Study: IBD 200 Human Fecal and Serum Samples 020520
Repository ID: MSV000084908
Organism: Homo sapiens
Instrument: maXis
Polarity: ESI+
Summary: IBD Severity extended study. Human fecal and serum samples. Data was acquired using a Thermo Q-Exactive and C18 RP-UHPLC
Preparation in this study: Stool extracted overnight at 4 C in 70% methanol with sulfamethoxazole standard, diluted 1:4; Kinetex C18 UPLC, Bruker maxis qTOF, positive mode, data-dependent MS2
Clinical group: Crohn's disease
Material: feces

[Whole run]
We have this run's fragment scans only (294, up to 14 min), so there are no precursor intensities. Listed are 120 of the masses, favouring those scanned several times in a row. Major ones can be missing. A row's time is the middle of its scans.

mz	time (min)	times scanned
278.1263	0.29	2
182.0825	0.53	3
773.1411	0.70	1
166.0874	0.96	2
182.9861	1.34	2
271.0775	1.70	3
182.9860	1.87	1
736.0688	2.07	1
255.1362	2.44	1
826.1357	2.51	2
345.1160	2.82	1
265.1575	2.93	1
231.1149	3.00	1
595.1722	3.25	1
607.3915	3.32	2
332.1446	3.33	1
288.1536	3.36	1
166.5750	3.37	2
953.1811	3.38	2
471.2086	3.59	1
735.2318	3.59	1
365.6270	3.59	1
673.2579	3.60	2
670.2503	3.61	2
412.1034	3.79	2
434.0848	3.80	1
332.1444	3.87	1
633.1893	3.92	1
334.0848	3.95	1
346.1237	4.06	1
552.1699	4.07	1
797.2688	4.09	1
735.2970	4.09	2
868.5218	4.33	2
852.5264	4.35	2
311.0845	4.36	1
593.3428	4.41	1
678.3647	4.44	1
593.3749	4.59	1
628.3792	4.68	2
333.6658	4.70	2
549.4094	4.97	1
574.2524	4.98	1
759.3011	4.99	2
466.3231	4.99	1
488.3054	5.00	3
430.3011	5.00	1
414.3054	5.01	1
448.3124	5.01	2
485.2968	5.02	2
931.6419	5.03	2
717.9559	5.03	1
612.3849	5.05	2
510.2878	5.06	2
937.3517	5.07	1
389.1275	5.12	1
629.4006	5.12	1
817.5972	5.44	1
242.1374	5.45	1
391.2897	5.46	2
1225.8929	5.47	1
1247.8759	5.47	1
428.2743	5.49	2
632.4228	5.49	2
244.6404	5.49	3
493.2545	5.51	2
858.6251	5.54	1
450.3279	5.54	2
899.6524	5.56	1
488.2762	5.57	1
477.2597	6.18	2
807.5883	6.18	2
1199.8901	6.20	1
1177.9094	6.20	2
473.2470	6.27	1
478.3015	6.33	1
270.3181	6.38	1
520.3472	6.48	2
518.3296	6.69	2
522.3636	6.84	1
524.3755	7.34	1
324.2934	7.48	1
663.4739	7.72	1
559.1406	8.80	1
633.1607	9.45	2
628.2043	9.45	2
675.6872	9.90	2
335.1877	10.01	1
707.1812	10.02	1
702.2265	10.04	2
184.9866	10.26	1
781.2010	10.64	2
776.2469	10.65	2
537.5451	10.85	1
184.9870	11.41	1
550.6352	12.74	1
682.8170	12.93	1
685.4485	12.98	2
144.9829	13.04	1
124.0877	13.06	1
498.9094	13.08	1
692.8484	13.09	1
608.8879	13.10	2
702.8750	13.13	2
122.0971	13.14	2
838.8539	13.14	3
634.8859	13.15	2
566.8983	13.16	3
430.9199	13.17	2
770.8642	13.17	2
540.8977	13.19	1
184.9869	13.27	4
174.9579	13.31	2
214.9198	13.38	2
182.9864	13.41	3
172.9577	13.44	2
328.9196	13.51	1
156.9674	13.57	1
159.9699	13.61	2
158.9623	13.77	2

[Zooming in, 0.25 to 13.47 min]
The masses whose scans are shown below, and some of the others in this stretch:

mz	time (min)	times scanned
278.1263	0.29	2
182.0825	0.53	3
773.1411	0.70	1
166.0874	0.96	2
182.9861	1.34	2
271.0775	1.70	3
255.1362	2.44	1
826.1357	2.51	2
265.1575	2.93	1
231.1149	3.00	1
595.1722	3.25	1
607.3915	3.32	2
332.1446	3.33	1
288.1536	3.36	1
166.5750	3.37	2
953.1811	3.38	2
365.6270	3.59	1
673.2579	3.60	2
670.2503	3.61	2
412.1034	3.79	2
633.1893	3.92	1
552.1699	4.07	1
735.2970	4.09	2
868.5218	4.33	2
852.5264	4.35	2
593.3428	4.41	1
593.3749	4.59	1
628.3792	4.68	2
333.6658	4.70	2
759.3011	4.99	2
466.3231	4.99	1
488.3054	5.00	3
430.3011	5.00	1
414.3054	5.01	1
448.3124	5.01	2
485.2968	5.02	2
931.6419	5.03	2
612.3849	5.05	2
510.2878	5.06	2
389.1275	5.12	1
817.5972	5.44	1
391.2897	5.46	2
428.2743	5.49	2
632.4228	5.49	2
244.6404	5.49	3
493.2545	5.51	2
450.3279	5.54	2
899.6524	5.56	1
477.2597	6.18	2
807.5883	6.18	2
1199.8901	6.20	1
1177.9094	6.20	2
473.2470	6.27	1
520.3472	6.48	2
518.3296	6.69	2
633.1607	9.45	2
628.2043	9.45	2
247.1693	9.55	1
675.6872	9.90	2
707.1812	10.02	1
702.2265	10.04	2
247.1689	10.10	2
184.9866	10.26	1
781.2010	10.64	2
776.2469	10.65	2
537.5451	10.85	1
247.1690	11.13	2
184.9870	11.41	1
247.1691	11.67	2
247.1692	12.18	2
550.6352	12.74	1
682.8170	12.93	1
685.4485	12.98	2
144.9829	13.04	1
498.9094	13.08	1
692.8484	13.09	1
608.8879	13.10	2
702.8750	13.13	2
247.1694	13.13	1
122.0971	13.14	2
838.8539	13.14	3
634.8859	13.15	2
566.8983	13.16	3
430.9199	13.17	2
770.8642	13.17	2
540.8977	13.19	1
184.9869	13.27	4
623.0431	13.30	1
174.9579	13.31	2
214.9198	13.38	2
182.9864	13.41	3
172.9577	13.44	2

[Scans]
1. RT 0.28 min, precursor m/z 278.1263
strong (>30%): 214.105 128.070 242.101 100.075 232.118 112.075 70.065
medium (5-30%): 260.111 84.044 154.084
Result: Ion formula probably C11H20NO7+. Estimated probability 0.67.
Possible structures for C11H19NO7 [M+H]+ (probability):
  O=C(CN1CCCC1C(=O)O)C(O)C(O)C(O)CO, p=0.16
  O=C(O)C1CCCN1CC1(O)OCC(O)C(O)C1O, p=0.12
  N-(1-Deoxy-1-fructosyl)proline, O=C(O)C1CCCN1CC1(O)OC(CO)C(O)C1O, p=0.08
  not listed, p=0.64
Peak formulas, by exact mass:
  260.111 C11H18NO6+ (loss of H2O)
  242.101 C11H16NO5+ (loss of 2 H2O)
  232.118 C10H18NO5+ (loss of CH2O2)
  214.105 C10H16NO4+ (loss of CH2O2 + H2O)
  128.070 C6H10NO2+
  112.075 C6H10NO+
  100.075 C5H10NO+
  84.044 C4H6NO+
  70.065 C4H8N+

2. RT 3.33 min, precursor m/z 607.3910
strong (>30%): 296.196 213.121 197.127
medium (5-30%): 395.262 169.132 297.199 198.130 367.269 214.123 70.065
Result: Tentatively CC(C)C(NC(=O)C1CCCN1)C(=O)NC(C(=O)NC(C(=O)N1CCCC1C(=O)N1CCCC1C(=O)O)C(C)C)C(C)C or a related isomer (C30H50N6O7, [M+H]+). Estimated probability 0.64.
Peak formulas, by exact mass:
  70.065 C4H8N+

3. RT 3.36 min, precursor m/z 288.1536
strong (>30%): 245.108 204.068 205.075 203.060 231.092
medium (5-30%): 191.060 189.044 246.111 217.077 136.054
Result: [M+H]+ of C16H18FN3O, probably 1-cyclopropyl-6-fluoro-7-piperazin-1-ylquinolin-4-one, O=c1ccn(C2CC2)c2cc(N3CCNCC3)c(F)cc12. Estimated probability 0.73.
Possible structures for C16H18FN3O [M+H]+ (probability):
  1-cyclopropyl-6-fluoro-7-piperazin-1-ylquinolin-4-one, O=c1ccn(C2CC2)c2cc(N3CCNCC3)c(F)cc12, p=0.73
  not listed, p=0.27
Peak formulas, by exact mass:
  245.108 C14H14FN2O+ (loss of C2H5N)
  231.092 C13H12FN2O+ (loss of C3H7N)
  217.077 C12H10FN2O+ (loss of C4H9N)
  205.075 C11H10FN2O+ (loss of C5H9N)
  203.060 C11H8FN2O+ (loss of C5H11N)
  191.060 C10H8FN2O+ (loss of C6H11N)
  189.044 C10H6FN2O+ (loss of C6H13N)
  136.054 C8H7FN+

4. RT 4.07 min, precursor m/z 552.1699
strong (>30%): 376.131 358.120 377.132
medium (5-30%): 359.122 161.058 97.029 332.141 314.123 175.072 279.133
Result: Ion formula probably C24H27FN3O11+. Estimated probability 0.53.
Peak formulas, by exact mass:
  376.131 C18H19FN3O5+
  175.072 C6H11N2O4+

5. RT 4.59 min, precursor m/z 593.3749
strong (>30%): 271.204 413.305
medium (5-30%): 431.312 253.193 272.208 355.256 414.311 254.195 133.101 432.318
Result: Tentatively CC1C2C(CC3C4CC=C5CC(O)CCC5(C)C4CCC32C)OC12CCC(C)(COC1OC(CO)C(O)C(O)C1O)O2 or a related isomer (C33H52O9, [M+H]+). Estimated probability 0.50.
Peak formulas, by exact mass:
  431.312 C27H43O4+
  413.305 C27H41O3+
  271.204 C19H27O+
  253.193 C19H25+
  133.101 C10H13+

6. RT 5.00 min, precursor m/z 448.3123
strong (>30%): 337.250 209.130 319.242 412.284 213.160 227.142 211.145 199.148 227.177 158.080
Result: Tentatively glycocholic acid, CC(CCC(=O)NCC(=O)O)C1CCC2C3C(O)CC4CC(O)CCC4(C)C3CC(O)C12C (C26H43NO6, [M+H-H2O]+). Estimated probability 0.58.
Possible structures for C26H43NO6 [M+H-H2O]+ (probability):
  glycocholic acid, CC(CCC(=O)NCC(=O)O)C1CCC2C3C(O)CC4CC(O)CCC4(C)C3CC(O)C12C, p=0.58
  CC(CCC(=O)NCC(=O)O)C1CCC2C3(O)CCC4CC(O)CCC4(C)C3CC(O)C12C, p=0.05
  not listed, p=0.37
Peak formulas, by exact mass:
  412.284 C26H38NO3+ (loss of 2 H2O)
  337.250 C24H33O+
  319.242 C24H31+
  227.177 C17H23+
  227.142 C16H19O+
  209.130 C16H17+
  199.148 C15H19+
  158.080 C7H12NO3+

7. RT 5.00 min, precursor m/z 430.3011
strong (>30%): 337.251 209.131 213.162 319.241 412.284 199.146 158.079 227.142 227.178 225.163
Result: Appears at about the same time as scan 6, and the two masses fit one molecule, C26H43NO6, as [M+H-H2O]+ there and [M+H-2H2O]+ here. Tentatively glycocholic acid, CC(CCC(=O)NCC(=O)O)C1CCC2C3C(O)CC4CC(O)CCC4(C)C3CC(O)C12C (C26H43NO6, [M+H-2H2O]+). Estimated probability 0.67. Class: Steroids and steroid derivatives.
Possible structures for C26H43NO6 [M+H-2H2O]+ (probability):
  glycocholic acid, CC(CCC(=O)NCC(=O)O)C1CCC2C3C(O)CC4CC(O)CCC4(C)C3CC(O)C12C, p=0.67
  CC(CCC(=O)NCC(=O)O)C1CCC2C3(O)CCC4CC(O)CCC4(C)C3CC(O)C12C, p=0.07
  not listed, p=0.26
Peak formulas, by exact mass:
  412.284 C26H38NO3+ (loss of H2O)
  337.251 C24H33O+ (loss of C2H7NO3)
  319.241 C24H31+
  227.178 C17H23+
  227.142 C16H19O+
  225.163 C17H21+
  213.162 C16H21+
  209.131 C16H17+
  199.146 C15H19+
  158.079 C7H12NO3+

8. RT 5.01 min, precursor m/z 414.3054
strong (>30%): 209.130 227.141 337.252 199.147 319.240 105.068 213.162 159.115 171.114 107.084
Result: C26H40NO3+; most likely C26H43NO5 as [M+H-2H2O]+. No structure assigned. Estimated probability 0.74.
Peak formulas, by exact mass:
  337.252 C24H33O+ (loss of C2H7NO2)
  319.240 C24H31+
  227.141 C16H19O+
  213.162 C16H21+
  209.130 C16H17+
  199.147 C15H19+
  159.115 C12H15+
  107.084 C8H11+
  105.068 C8H9+

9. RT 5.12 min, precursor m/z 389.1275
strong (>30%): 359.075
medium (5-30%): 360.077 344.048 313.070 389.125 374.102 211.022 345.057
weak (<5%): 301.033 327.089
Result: Ion formula probably C20H21O8+. Estimated probability 0.80.
Possible structures for C20H20O8 [M+H]+ (probability):
  3'-Demethylnobiletin, COc1ccc(-c2cc(=O)c3c(OC)c(OC)c(OC)c(OC)c3o2)cc1O, p=0.06
  5-Demethylnobiletin, COc1ccc(-c2cc(=O)c3c(O)c(OC)c(OC)c(OC)c3o2)cc1OC, p=0.06
  not listed, p=0.88
Peak formulas, by exact mass:
  389.125 C20H21O8+ precursor
  359.075 C18H15O8+ (loss of C2H6)
  345.057 C17H13O8+ (loss of C3H8)
  327.089 C18H15O6+ (loss of C2H6O2)
  313.070 C17H13O6+ (loss of C3H8O2)
  301.033 C15H9O7+ (loss of C5H12O)
  211.022 C9H7O6+

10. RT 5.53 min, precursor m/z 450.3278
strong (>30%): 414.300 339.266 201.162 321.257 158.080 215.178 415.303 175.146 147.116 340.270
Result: [M+H]+ of C26H43NO5, probably Glycoursodeoxycholic acid, CC(CCC(=O)NCC(=O)O)C1CCC2C3C(O)CC4CC(O)CCC4(C)C3CCC12C. Estimated probability 0.83. Class: Steroids and steroid derivatives.
Possible structures for C26H43NO5 [M+H]+ (probability):
  Glycoursodeoxycholic acid, CC(CCC(=O)NCC(=O)O)C1CCC2C3C(O)CC4CC(O)CCC4(C)C3CCC12C, p=0.83
  glycodeoxycholic acid, CC(CCC(=O)NCC(=O)O)C1CCC2C3CCC4CC(O)CCC4(C)C3CC(O)C12C, p=0.03
  not listed, p=0.14
Peak formulas, by exact mass:
  414.300 C26H40NO3+ (loss of 2 H2O)
  339.266 C24H35O+
  321.257 C24H33+
  215.178 C16H23+
  201.162 C15H21+
  175.146 C13H19+
  158.080 C7H12NO3+
  147.116 C11H15+

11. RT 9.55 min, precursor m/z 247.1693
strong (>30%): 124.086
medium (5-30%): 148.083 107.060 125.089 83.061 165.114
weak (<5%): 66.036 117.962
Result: Ion formula probably C12H19N6+. Estimated probability 0.74.
Peak formulas, by exact mass:
  165.114 C8H13N4+ (loss of C4H6N2)
  124.086 C6H10N3+
  107.060 C6H7N2+
  83.061 C4H7N2+
  66.036 C4H4N+

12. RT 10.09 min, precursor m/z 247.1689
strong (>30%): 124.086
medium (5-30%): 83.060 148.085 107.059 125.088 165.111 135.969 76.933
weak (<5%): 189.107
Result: Ion formula probably C12H19N6+. Estimated probability 0.74.
Peak formulas, by exact mass:
  148.085 C8H10N3+ (loss of C4H9N3)
  124.086 C6H10N3+
  107.059 C6H7N2+
  83.060 C4H7N2+

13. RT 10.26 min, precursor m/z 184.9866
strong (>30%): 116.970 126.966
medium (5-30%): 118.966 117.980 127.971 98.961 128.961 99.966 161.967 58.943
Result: Likely inorganic or metal-containing ion. Estimated probability 0.80.

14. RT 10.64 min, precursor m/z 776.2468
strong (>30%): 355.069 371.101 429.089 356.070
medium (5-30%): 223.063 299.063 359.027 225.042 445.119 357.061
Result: Likely siloxane background ion. Estimated probability 0.95.

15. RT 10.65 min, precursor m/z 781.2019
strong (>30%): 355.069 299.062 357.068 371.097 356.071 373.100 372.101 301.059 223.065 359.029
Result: Likely siloxane background ion. A better scan would help confirm this. Estimated probability 0.93.

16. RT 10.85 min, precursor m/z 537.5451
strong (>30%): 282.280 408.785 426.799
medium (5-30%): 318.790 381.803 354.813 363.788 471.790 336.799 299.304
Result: Likely inorganic or metal-containing ion. Estimated probability 0.80.

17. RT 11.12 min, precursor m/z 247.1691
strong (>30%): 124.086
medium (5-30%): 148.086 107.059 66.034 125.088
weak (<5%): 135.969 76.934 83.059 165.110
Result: Ion formula probably C12H19N6+. Estimated probability 0.74.
Peak formulas, by exact mass:
  148.086 C8H10N3+ (loss of C4H9N3)
  124.086 C6H10N3+
  107.059 C6H7N2+
  66.034 C4H4N+

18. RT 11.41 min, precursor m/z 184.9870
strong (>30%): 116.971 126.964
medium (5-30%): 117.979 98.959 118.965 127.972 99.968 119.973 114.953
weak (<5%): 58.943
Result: Likely inorganic or metal-containing ion. Estimated probability 0.80.

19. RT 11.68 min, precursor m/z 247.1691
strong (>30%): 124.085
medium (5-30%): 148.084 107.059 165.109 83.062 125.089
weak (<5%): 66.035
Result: Ion formula probably C12H19N6+. Estimated probability 0.74.
Peak formulas, by exact mass:
  124.085 C6H10N3+
  107.059 C6H7N2+
  83.062 C4H7N2+
  66.035 C4H4N+

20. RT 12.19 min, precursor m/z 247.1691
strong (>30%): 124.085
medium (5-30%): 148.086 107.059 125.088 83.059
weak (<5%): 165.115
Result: Ion formula probably C12H19N6+. Estimated probability 0.74.
Peak formulas, by exact mass:
  148.086 C8H10N3+ (loss of C4H9N3)
  124.085 C6H10N3+
  107.059 C6H7N2+
  83.059 C4H7N2+

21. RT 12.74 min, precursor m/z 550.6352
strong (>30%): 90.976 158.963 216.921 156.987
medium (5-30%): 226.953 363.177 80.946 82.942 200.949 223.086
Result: Ion formula probably C38H80N+. A better scan would help confirm this.

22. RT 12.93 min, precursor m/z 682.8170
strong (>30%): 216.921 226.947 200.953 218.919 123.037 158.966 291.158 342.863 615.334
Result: Likely inorganic or metal-containing ion. Estimated probability 0.80.

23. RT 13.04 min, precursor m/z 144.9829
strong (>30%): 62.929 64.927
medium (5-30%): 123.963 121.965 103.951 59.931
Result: Likely inorganic or metal-containing ion. Estimated probability 0.80.

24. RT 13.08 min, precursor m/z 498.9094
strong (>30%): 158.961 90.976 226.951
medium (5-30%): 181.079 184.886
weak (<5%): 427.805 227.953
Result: Likely inorganic or metal-containing ion. Estimated probability 0.80.

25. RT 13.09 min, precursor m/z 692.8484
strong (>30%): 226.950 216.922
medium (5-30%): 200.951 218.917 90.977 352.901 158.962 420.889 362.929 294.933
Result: Likely inorganic or metal-containing ion. Estimated probability 0.80.

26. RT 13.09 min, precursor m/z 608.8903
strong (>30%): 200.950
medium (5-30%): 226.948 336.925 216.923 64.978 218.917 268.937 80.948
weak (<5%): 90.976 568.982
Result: Likely inorganic or metal-containing ion. Estimated probability 0.80.

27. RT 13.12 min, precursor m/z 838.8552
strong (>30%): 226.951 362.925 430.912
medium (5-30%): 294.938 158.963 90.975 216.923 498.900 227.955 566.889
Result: Probably not a sample metabolite as such: salt cluster ion, C12H8O20F6Na11+. Estimated probability 0.89.

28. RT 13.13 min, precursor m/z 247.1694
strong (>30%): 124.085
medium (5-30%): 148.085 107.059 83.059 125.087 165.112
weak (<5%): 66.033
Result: Ion formula probably C12H19N6+. Estimated probability 0.74.
Peak formulas, by exact mass:
  165.112 C8H13N4+ (loss of C4H6N2)
  124.085 C6H10N3+
  107.059 C6H7N2+
  83.059 C4H7N2+

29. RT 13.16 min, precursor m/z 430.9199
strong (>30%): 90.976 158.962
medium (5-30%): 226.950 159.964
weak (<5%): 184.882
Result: Probably not a sample metabolite as such: salt cluster ion, C6H6O12Na7+. Estimated probability 0.84.

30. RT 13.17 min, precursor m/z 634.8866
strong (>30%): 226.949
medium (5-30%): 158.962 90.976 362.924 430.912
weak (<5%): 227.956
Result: Likely inorganic or metal-containing ion. Estimated probability 0.80.

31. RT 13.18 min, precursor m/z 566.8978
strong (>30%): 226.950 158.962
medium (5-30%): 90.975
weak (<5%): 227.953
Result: Likely inorganic or metal-containing ion. Estimated probability 0.80.

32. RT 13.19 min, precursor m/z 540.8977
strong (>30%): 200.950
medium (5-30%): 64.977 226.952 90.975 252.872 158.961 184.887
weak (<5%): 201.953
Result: Likely inorganic or metal-containing ion. Estimated probability 0.80.

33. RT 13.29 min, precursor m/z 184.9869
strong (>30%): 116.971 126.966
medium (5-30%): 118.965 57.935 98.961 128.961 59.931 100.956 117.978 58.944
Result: Likely inorganic or metal-containing ion. Estimated probability 0.80.

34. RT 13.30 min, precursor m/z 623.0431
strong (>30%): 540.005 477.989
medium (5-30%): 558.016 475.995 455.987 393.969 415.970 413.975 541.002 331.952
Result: Likely inorganic or metal-containing ion. A better scan would help confirm this. Estimated probability 0.63.

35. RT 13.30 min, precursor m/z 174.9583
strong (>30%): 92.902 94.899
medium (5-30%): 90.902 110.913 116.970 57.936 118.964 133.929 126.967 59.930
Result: Likely inorganic or metal-containing ion. Estimated probability 0.80.

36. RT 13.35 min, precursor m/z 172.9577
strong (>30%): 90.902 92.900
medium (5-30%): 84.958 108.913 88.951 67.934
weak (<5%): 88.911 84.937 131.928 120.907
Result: Likely inorganic or metal-containing ion. Estimated probability 0.80.

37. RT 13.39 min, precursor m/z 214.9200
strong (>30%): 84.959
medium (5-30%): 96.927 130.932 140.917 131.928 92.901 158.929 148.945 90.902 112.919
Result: Likely inorganic or metal-containing ion. Estimated probability 0.80.

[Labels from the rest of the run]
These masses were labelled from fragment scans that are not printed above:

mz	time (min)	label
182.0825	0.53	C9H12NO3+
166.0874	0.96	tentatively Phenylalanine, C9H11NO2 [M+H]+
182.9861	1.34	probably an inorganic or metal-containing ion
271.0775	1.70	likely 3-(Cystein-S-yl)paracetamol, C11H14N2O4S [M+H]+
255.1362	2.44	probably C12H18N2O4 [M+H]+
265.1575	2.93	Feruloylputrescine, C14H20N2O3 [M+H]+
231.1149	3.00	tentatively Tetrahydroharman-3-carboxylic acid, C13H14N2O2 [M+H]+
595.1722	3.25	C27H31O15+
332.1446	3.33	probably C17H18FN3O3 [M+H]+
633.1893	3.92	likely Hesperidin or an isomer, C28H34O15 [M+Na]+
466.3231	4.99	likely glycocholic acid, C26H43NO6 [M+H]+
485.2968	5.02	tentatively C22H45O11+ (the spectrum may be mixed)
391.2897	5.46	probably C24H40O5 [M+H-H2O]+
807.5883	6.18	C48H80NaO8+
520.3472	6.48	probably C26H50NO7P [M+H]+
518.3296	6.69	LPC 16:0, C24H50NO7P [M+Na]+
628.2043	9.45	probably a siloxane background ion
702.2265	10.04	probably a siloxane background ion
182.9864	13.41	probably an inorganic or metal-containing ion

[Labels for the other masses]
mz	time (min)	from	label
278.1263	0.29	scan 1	tentatively C11H20NO7+
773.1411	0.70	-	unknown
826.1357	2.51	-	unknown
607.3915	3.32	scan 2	tentatively CC(C)C(NC(=O)C1CCCN1)C(=O)NC(C(=O)NC(C(=O)N1CCCC1C(=O)N1CCCC1C(=O)O)C(C)C)C(C)C or an isomer, C30H50N6O7 [M+H]+
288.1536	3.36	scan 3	likely 1-cyclopropyl-6-fluoro-7-piperazin-1-ylquinolin-4-one, C16H18FN3O [M+H]+
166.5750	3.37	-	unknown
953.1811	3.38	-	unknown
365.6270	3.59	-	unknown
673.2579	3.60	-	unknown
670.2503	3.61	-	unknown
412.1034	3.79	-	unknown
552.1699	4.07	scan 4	tentatively C24H27FN3O11+
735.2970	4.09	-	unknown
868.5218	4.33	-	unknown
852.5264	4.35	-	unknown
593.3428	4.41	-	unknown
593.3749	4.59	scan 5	tentatively CC1C2C(CC3C4CC=C5CC(O)CCC5(C)C4CCC32C)OC12CCC(C)(COC1OC(CO)C(O)C(O)C1O)O2 or an isomer, C33H52O9 [M+H]+
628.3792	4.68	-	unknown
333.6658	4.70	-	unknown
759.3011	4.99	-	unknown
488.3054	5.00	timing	probably [M+Na]+ of the molecule that gives 466.3231 (likely glycocholic acid)
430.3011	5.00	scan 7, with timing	probably [M+H-2H2O]+ of the molecule that gives 466.3231 (likely glycocholic acid)
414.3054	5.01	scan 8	probably C26H43NO5 [M+H-2H2O]+
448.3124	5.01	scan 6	tentatively glycocholic acid, C26H43NO6 [M+H-H2O]+
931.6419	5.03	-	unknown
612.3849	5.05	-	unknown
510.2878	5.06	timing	probably [M+2Na-H]+ of the molecule that gives 466.3231 (likely glycocholic acid)
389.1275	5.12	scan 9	tentatively C20H21O8+
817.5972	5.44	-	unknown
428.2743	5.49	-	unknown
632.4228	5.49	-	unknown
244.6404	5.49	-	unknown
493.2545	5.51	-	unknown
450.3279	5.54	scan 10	likely Glycoursodeoxycholic acid, C26H43NO5 [M+H]+
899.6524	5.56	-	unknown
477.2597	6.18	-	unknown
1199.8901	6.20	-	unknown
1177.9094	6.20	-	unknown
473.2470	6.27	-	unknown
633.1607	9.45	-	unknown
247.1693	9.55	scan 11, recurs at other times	tentatively C12H19N6+ (perhaps background, or a peak's tail)
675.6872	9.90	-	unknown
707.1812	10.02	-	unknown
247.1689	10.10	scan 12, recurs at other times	tentatively C12H19N6+ (perhaps background, or a peak's tail)
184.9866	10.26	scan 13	probably an inorganic or metal-containing ion
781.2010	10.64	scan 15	probably a siloxane background ion
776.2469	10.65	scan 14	probably a siloxane background ion
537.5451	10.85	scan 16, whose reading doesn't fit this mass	unknown
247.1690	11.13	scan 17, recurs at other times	tentatively C12H19N6+ (perhaps background, or a peak's tail)
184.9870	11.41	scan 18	probably an inorganic or metal-containing ion
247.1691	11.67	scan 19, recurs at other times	tentatively C12H19N6+ (perhaps background, or a peak's tail)
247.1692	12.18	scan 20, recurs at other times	tentatively C12H19N6+ (perhaps background, or a peak's tail)
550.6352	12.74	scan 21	tentatively C38H80N+
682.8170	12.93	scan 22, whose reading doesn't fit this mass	unknown
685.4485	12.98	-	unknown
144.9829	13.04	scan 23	probably an inorganic or metal-containing ion
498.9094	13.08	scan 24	probably an inorganic or metal-containing ion
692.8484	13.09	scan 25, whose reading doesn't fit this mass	unknown
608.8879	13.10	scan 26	probably an inorganic or metal-containing ion
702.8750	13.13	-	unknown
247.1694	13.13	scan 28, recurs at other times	tentatively C12H19N6+ (perhaps background, or a peak's tail)
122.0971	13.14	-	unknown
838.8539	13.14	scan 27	probably a salt cluster ion
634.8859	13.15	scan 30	probably an inorganic or metal-containing ion
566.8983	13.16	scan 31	probably an inorganic or metal-containing ion
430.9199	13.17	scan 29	probably a salt cluster ion
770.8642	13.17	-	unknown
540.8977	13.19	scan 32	probably an inorganic or metal-containing ion
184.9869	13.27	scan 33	probably an inorganic or metal-containing ion
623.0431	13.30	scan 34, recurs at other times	probably an inorganic or metal-containing ion (perhaps background, or a peak's tail)
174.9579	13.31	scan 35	probably an inorganic or metal-containing ion
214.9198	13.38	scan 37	probably an inorganic or metal-containing ion
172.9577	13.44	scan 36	probably an inorganic or metal-containing ion

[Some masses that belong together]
- At 4.99 min, 4 masses probably come from one molecule, likely glycocholic acid (C26H43NO6): 466.3231 [M+H]+, 488.3054 [M+Na]+, 430.3011 [M+H-2H2O]+ and 510.2878 [M+2Na-H]+.